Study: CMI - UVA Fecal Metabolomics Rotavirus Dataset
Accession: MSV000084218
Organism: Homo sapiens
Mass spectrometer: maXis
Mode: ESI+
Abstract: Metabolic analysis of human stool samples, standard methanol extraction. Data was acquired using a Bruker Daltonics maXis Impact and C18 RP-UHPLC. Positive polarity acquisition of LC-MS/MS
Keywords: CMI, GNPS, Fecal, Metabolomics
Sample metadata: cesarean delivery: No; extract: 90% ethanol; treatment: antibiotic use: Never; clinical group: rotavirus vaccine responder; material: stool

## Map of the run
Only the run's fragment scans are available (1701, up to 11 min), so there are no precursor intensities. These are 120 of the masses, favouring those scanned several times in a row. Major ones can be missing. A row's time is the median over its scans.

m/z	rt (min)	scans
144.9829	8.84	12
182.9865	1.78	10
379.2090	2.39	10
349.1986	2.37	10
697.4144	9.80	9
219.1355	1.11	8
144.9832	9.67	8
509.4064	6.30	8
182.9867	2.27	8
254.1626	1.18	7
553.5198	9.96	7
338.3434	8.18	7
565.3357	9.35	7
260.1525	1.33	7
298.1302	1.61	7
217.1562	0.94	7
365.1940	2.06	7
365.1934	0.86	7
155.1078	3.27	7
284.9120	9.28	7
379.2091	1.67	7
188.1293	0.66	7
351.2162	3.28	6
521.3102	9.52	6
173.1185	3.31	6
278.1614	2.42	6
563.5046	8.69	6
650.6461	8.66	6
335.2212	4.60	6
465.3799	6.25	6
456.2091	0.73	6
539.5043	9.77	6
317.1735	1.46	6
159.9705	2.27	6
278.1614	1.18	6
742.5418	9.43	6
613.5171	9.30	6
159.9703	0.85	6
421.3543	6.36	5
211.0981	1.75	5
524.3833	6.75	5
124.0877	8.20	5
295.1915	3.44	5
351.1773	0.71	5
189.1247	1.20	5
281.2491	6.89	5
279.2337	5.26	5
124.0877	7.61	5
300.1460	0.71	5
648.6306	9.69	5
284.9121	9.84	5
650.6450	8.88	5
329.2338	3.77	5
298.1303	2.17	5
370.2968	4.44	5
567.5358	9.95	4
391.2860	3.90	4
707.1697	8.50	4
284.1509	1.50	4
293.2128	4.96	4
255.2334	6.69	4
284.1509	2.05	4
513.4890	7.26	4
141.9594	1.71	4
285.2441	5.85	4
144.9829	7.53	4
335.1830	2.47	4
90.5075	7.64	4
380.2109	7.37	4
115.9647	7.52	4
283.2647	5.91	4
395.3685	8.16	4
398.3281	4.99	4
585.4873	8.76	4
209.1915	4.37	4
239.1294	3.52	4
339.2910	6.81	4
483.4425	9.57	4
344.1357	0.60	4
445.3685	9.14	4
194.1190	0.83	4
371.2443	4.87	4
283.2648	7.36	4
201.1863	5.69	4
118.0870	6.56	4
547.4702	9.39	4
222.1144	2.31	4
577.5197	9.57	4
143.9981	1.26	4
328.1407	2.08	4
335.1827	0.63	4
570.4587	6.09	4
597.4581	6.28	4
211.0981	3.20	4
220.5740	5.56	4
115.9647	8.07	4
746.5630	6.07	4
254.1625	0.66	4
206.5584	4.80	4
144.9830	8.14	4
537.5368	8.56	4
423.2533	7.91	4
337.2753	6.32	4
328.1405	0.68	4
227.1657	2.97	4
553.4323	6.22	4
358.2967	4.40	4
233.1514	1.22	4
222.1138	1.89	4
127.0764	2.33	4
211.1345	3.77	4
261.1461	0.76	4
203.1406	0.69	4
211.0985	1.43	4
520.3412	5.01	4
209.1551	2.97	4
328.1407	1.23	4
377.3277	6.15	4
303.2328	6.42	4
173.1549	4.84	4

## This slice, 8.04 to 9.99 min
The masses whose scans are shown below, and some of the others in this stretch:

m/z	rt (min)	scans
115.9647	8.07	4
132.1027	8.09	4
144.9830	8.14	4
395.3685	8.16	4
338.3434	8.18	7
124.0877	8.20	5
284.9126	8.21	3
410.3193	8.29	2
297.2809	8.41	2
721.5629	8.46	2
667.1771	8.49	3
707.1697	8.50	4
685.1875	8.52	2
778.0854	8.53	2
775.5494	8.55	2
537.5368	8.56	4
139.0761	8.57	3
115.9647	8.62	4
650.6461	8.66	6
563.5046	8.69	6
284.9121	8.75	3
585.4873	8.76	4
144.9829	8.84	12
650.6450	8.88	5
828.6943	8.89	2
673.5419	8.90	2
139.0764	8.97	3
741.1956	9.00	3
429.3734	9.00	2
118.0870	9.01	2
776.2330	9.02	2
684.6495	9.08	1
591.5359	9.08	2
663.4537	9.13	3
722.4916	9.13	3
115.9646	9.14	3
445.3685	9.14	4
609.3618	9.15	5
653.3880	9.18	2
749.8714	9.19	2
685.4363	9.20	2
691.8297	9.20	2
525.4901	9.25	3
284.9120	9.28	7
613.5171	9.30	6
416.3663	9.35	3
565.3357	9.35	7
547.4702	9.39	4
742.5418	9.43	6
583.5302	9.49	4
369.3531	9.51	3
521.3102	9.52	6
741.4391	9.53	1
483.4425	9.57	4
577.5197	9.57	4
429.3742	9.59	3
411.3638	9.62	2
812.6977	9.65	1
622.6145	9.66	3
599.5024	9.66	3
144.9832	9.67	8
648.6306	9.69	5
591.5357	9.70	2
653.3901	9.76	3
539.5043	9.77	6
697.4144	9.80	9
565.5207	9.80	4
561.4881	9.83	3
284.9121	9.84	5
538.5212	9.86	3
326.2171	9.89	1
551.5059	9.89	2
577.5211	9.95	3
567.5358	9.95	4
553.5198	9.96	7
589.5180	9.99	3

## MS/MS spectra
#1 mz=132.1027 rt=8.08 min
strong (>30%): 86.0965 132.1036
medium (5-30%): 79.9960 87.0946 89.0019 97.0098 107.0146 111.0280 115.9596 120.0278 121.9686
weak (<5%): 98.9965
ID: Likely formula C6H13NO2 ([M+H]+, ion C6H14NO2+). Confidence 0.93. Class: Carboxylic acids and derivatives.
Possible structures for C6H13NO2 [M+H]+ (probability): Leucine, CC(C)CC(N)C(=O)O 49%; Isoleucine, CCC(C)C(N)C(=O)O 7%; none of these 44%
Assigned peaks: m/z 132.1036 precursor; m/z 86.0965 C5H12N+

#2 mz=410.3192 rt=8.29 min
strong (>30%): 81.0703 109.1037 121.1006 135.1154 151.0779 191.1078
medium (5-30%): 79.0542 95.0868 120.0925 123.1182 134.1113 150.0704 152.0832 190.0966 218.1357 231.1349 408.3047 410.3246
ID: Low-mass fragments fit 123.1182 C9H15+, 95.0868 C7H11+, 81.0703 C6H9+, 79.0542 C6H7+. No formula scored well. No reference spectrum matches.

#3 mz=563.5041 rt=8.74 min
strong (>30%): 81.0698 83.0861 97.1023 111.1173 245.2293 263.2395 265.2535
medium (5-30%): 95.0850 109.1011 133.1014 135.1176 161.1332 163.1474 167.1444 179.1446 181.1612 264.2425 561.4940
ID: The ion is C36H67O4+. Confidence 1.00.
Assigned peaks: m/z 265.2535 C18H33O+; m/z 263.2395 C18H31O+; m/z 179.1446 C12H19O+; m/z 167.1444 C11H19O+; m/z 161.1332 C12H17+; m/z 135.1176 C10H15+; m/z 133.1014 C10H13+; m/z 111.1173 C8H15+; m/z 109.1011 C8H13+; m/z 97.1023 C7H13+; m/z 83.0861 C6H11+; m/z 81.0698 C6H9+

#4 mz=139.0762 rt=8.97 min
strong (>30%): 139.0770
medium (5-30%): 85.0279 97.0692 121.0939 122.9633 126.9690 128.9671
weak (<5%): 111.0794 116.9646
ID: Likely formula C8H10O2 ([M+H]+, ion C8H11O2+).

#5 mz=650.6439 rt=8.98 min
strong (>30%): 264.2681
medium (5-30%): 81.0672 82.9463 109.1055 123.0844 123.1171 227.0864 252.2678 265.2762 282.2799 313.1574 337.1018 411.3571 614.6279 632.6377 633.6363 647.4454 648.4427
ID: Fragments are those of a ceramide. Mass fits Cer 18:1;O2/24:0, C42H83NO3, as [M+H]+.
Assigned peaks: m/z 632.6377 C42H82NO2+; m/z 614.6279 C42H80NO+; m/z 282.2799 C18H36NO+; m/z 123.1171 C9H15+

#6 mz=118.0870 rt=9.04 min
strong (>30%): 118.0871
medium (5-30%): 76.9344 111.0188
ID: The ion is C5H12NO2+. A better scan would help confirm this.

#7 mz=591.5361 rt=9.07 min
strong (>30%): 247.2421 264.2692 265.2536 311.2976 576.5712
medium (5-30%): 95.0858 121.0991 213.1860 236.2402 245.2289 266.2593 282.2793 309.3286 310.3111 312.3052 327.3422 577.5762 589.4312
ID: Best ion formula, uncertain: C38H71O4+. A better scan would help confirm this. Some main peaks are unassigned, so the spectrum may be mixed.

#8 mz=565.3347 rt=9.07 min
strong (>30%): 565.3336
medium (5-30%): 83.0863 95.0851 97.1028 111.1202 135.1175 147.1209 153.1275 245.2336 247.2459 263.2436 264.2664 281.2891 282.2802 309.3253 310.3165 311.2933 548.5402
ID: Low-mass fragments fit 135.1175 C10H15+, 83.0863 C6H11+. No formula scored well. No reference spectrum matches.

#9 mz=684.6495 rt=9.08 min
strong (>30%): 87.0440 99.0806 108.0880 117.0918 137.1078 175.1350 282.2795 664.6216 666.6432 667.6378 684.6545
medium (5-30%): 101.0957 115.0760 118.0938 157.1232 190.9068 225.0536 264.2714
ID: Best ion formula, uncertain: C42H86NO5+. A better scan would help confirm this.

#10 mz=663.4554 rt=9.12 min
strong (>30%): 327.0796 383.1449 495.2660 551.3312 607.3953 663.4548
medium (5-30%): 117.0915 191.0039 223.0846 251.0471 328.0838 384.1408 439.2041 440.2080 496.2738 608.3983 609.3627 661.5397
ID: [M+H]+ of C42H63O4P; best candidate, uncertain: Tris(2,4-di-tert-butylphenyl)phosphate, CC(C)(C)c1ccc(OP(=O)(Oc2ccc(C(C)(C)C)cc2C(C)(C)C)Oc2ccc(C(C)(C)C)cc2C(C)(C)C)c(C(C)(C)C)c1. A better scan would help confirm this. Confidence 0.56.
Possible structures for C42H63O4P [M+H]+ (probability): Tris(2,4-di-tert-butylphenyl)phosphate, CC(C)(C)c1ccc(OP(=O)(Oc2ccc(C(C)(C)C)cc2C(C)(C)C)Oc2ccc(C(C)(C)C)cc2C(C)(C)C)c(C(C)(C)C)c1 56%; tris(2,6-ditert-butylphenyl) phosphate, CC(C)(C)c1cccc(C(C)(C)C)c1OP(=O)(Oc1c(C(C)(C)C)cccc1C(C)(C)C)Oc1c(C(C)(C)C)cccc1C(C)(C)C 4%; none of these 40%
Assigned peaks: m/z 663.4548 precursor; m/z 607.3953 C38H56O4P+; m/z 551.3312 C34H48O4P+; m/z 439.2041 C26H32O4P+; m/z 383.1449 C22H24O4P+; m/z 327.0796 C18H16O4P+; m/z 251.0471 C12H12O4P+

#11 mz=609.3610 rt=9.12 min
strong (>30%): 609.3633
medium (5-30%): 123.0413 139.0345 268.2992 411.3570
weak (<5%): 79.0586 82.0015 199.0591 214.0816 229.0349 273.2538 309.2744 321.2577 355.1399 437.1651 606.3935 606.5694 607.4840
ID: No formula scored well. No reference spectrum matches.

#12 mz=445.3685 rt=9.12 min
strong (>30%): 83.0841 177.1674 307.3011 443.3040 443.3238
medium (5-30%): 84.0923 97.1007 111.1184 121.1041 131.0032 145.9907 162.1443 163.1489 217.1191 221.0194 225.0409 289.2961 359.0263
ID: Best ion formula, uncertain: C29H49O3+. A better scan would help confirm this. Some main peaks are unassigned, so the spectrum may be mixed.

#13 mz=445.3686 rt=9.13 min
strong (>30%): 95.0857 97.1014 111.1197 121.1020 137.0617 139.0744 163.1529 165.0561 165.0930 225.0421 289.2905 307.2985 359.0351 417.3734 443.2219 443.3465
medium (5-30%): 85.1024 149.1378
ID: Best ion formula, uncertain: C29H49O3+. A better scan would help confirm this. Some main peaks are unassigned, so the spectrum may be mixed.

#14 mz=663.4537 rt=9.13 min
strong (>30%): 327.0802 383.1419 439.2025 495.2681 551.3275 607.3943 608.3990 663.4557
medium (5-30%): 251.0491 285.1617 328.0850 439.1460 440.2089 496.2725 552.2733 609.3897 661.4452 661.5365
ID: Likely formula C42H63O4P ([M+H]+, ion C42H64O4P+). A better scan would help confirm this. Confidence 0.71.
Possible structures for C42H63O4P [M+H]+ (probability): Tris(2,4-di-tert-butylphenyl)phosphate, CC(C)(C)c1ccc(OP(=O)(Oc2ccc(C(C)(C)C)cc2C(C)(C)C)Oc2ccc(C(C)(C)C)cc2C(C)(C)C)c(C(C)(C)C)c1 13%; tris(2,6-ditert-butylphenyl) phosphate, CC(C)(C)c1cccc(C(C)(C)C)c1OP(=O)(Oc1c(C(C)(C)C)cccc1C(C)(C)C)Oc1c(C(C)(C)C)cccc1C(C)(C)C 3%; none of these 84%
Assigned peaks: m/z 663.4557 precursor; m/z 607.3943 C38H56O4P+; m/z 495.2681 C30H40O4P+; m/z 383.1419 C22H24O4P+; m/z 327.0802 C18H16O4P+; m/z 285.1617 C15H26O3P+; m/z 251.0491 C12H12O4P+

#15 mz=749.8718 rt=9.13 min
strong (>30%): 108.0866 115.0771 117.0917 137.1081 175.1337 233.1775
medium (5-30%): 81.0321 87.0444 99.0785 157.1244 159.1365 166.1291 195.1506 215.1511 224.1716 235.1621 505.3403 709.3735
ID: Low-mass fragments fit 137.1081 C8H13N2+, 117.0917 C6H13O2+, 87.0444 C4H7O2+. No formula scored well. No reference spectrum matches.

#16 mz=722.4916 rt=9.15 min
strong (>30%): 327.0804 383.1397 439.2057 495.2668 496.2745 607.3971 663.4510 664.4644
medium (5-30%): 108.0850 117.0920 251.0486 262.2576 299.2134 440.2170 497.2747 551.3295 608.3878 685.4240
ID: Best ion formula, uncertain: C44H69NO5P+. Confidence 0.58.
Assigned peaks: m/z 664.4644 C42H65O4P+•; m/z 608.3878 C37H55NO4P+; m/z 551.3295 C34H48O4P+; m/z 496.2745 C30H41O4P+•; m/z 495.2668 C30H40O4P+; m/z 439.2057 C26H32O4P+; m/z 327.0804 C18H16O4P+; m/z 251.0486 C12H12O4P+; m/z 117.0920 C6H13O2+

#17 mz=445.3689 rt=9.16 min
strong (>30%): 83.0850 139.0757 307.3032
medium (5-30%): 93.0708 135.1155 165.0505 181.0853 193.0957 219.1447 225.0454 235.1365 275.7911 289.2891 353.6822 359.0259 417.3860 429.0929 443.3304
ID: The ion is C29H49O3+. A better scan would help confirm this. Some main peaks are unassigned, so the spectrum may be mixed.

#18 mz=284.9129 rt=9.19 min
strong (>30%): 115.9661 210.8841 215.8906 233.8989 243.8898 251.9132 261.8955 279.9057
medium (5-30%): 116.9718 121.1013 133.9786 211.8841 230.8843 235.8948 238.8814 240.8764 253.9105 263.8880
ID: Likely inorganic or metal-containing ion. Confidence 0.65.

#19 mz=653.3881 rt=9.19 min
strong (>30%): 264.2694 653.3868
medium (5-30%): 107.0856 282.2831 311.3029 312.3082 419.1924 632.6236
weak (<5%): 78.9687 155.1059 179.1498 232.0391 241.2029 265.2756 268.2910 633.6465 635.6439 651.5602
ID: Low-mass fragments fit 107.0856 C8H11+. No formula scored well. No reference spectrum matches.

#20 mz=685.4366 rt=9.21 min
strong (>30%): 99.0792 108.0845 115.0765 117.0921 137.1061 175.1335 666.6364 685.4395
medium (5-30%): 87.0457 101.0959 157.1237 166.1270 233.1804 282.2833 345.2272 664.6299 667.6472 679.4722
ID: Appears at about the same time as scan 10, and the two masses fit one molecule, C42H63O4P, as [M+H]+ there and [M+Na]+ here. So this ion is probably C42H63NaO4P+.

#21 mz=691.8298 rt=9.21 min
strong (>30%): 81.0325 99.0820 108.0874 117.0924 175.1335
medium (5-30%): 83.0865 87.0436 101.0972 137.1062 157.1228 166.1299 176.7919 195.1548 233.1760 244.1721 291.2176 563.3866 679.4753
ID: Low-mass fragments fit 117.0924 C6H13O2+, 101.0972 C6H13O+, 83.0865 C6H11+. No formula scored well. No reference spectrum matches.

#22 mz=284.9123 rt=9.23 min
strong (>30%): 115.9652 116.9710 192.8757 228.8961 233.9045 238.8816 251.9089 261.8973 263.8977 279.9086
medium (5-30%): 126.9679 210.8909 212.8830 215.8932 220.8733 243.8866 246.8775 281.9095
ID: Likely inorganic or metal-containing ion. Confidence 0.65.

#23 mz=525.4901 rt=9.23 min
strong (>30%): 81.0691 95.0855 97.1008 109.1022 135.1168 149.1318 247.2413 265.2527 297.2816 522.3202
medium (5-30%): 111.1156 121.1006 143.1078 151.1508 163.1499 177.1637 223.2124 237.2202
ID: Best ion formula, uncertain: C33H65O4+.

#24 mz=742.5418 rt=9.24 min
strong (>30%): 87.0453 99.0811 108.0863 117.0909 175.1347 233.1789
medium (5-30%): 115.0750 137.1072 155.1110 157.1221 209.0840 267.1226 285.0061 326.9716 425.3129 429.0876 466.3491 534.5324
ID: Best ion formula, uncertain: C41H77NO8P+. Confidence 0.69.
Assigned peaks: m/z 466.3491 C27H49NO3P+; m/z 233.1789 C15H23NO+•; m/z 209.0840 C14H11NO+•; m/z 175.1347 C9H19O3+; m/z 117.0909 C6H13O2+; m/z 99.0811 C6H11O+; m/z 87.0453 C4H7O2+

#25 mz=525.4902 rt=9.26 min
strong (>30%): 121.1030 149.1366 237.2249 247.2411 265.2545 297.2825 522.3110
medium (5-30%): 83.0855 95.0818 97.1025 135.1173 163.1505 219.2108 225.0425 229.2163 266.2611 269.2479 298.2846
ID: Best ion formula, uncertain: C33H65O4+. A better scan would help confirm this.

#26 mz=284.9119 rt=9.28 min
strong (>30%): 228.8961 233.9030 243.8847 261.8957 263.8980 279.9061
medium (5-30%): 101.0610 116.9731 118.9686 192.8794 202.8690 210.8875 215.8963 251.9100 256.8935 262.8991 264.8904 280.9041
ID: Likely inorganic or metal-containing ion. Confidence 0.65.

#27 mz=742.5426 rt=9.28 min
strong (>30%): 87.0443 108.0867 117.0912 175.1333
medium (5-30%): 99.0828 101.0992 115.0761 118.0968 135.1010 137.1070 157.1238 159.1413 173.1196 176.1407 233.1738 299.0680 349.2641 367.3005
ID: Low-mass fragments fit 157.1238 C9H17O2+, 115.0761 C6H11O2+, 87.0443 C4H7O2+. No formula scored well. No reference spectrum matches.

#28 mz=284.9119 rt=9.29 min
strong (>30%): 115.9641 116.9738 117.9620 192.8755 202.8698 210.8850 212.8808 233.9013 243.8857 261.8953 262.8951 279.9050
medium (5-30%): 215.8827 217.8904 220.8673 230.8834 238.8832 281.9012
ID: Likely inorganic or metal-containing ion. Confidence 0.65.

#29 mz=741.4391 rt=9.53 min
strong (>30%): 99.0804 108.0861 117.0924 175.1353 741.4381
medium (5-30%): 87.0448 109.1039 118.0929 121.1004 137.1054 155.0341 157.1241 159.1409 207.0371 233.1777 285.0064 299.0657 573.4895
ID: Low-mass fragments fit 117.0924 C6H13O2+, 87.0448 C4H7O2+. No formula scored well. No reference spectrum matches.

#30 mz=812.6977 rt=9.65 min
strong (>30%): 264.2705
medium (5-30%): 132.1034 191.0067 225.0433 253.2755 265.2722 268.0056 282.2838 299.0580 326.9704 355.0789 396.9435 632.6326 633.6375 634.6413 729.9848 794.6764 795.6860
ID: Fragments are those of a hexosylceramide. Mass fits HexCer 18:1;O2/24:0, C48H93NO8, as [M+H]+.
Assigned peaks: m/z 633.6375 C46H81+; m/z 264.2705 C18H34N+; m/z 132.1034 C6H14NO2+

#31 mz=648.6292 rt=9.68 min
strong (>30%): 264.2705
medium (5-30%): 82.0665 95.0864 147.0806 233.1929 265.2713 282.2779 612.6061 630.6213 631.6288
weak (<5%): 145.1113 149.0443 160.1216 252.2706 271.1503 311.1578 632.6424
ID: Likely formula C42H81NO3 ([M+H]+, ion C42H82NO3+). Confidence 0.93.
Assigned peaks: m/z 630.6213 C42H80NO2+; m/z 264.2705 C18H34N+; m/z 252.2706 C17H34N+; m/z 147.0806 C10H11O+; m/z 95.0864 C7H11+; m/z 82.0665 C5H8N+

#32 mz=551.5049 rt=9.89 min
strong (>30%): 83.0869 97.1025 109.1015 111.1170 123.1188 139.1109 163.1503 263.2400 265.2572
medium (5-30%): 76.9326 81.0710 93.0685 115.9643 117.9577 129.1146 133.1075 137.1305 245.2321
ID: Best ion formula, uncertain: C35H67O4+. Some main peaks are unassigned, so the spectrum may be mixed.

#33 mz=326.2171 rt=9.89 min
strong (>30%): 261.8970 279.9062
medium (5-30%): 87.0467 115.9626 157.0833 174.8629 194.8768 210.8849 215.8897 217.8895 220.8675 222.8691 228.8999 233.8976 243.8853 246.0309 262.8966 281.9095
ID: No formula scored well. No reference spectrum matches.

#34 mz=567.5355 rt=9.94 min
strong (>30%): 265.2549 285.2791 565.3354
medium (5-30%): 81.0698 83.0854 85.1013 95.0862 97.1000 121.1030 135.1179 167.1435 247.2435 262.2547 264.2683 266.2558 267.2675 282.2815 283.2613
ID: The ion is C36H71O4+. Confidence 0.98.
Assigned peaks: m/z 285.2791 C18H37O2+; m/z 265.2549 C18H33O+; m/z 247.2435 C18H31+; m/z 167.1435 C11H19O+; m/z 135.1179 C10H15+; m/z 95.0862 C7H11+; m/z 85.1013 C6H13+; m/z 83.0854 C6H11+; m/z 81.0698 C6H9+

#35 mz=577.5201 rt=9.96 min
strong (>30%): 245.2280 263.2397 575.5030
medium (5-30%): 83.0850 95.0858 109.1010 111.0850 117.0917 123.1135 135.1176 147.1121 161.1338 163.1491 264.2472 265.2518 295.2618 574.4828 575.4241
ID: Best ion formula, uncertain: C37H69O4+. A better scan would help confirm this.

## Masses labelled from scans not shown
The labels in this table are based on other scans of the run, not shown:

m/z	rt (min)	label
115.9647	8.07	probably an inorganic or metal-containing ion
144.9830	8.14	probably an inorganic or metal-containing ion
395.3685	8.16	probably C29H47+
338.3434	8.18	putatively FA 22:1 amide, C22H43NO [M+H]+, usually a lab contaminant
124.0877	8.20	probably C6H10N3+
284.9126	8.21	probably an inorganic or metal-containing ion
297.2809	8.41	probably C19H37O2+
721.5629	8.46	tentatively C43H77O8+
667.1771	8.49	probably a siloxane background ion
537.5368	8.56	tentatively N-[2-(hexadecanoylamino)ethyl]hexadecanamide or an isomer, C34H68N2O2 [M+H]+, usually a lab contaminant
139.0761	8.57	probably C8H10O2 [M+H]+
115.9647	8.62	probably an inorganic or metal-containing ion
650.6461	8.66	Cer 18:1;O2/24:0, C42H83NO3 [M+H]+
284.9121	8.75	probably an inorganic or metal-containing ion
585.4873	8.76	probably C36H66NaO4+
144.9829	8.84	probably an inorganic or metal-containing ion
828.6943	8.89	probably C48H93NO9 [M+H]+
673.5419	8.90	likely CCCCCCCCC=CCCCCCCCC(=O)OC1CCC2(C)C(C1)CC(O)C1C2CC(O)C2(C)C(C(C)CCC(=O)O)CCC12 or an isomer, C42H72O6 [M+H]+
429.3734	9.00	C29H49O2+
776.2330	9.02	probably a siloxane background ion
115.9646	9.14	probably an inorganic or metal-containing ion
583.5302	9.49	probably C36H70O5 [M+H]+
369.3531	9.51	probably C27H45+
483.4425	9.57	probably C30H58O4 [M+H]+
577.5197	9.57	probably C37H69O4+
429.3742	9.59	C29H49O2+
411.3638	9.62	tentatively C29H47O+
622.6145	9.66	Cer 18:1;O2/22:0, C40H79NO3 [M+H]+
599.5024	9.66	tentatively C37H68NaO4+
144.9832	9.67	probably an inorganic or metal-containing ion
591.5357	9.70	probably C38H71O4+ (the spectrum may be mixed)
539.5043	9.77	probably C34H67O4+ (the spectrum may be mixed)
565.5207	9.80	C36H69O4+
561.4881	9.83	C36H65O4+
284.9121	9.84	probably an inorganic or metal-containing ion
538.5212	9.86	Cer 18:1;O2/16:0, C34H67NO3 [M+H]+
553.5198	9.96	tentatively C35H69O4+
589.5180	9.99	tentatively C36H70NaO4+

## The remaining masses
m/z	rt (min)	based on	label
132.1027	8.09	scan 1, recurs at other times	probably C6H13NO2 [M+H]+ (perhaps background, or a peak's tail)
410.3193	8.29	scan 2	unknown
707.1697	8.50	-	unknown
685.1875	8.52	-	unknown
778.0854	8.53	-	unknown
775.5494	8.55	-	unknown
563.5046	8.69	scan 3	C36H67O4+
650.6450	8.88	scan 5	Cer 18:1;O2/24:0, C42H83NO3 [M+H]+
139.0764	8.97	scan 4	probably C8H10O2 [M+H]+
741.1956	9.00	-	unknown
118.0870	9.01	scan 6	probably C5H12NO2+
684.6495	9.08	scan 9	tentatively C42H86NO5+
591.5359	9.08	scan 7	tentatively C38H71O4+ (the spectrum may be mixed)
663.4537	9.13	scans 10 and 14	tentatively Tris(2,4-di-tert-butylphenyl)phosphate, C42H63O4P [M+H]+, usually a lab contaminant
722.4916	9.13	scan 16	tentatively C44H69NO5P+
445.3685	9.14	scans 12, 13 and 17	tentatively C29H49O3+ (the spectrum may be mixed)
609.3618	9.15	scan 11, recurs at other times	unknown (perhaps background, or a peak's tail)
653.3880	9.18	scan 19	unknown
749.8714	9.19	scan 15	unknown
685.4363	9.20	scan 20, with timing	probably [M+Na]+ of the molecule that gives 663.4537 (tentatively Tris(2,4-di-tert-butylphenyl)phosphate), usually a lab contaminant
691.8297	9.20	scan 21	unknown
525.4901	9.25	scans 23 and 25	tentatively C33H65O4+
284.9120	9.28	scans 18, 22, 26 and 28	probably an inorganic or metal-containing ion
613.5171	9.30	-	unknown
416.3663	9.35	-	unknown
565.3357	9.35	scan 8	unknown
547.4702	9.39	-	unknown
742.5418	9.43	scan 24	tentatively C41H77NO8P+
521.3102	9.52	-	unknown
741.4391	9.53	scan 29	unknown
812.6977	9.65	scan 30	HexCer 18:1;O2/24:0, C48H93NO8 [M+H]+
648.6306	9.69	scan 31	probably C42H81NO3 [M+H]+
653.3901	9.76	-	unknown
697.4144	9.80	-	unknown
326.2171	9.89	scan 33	unknown
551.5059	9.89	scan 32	tentatively C35H67O4+ (the spectrum may be mixed)
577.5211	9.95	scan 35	tentatively C37H69O4+
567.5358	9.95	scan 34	C36H71O4+

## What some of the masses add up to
- At 9.13 min, 2 masses probably come from one molecule, tentatively Tris(2,4-di-tert-butylphenyl)phosphate (C42H63O4P), usually a lab contaminant: 663.4537 [M+H]+ and 685.4363 [M+Na]+.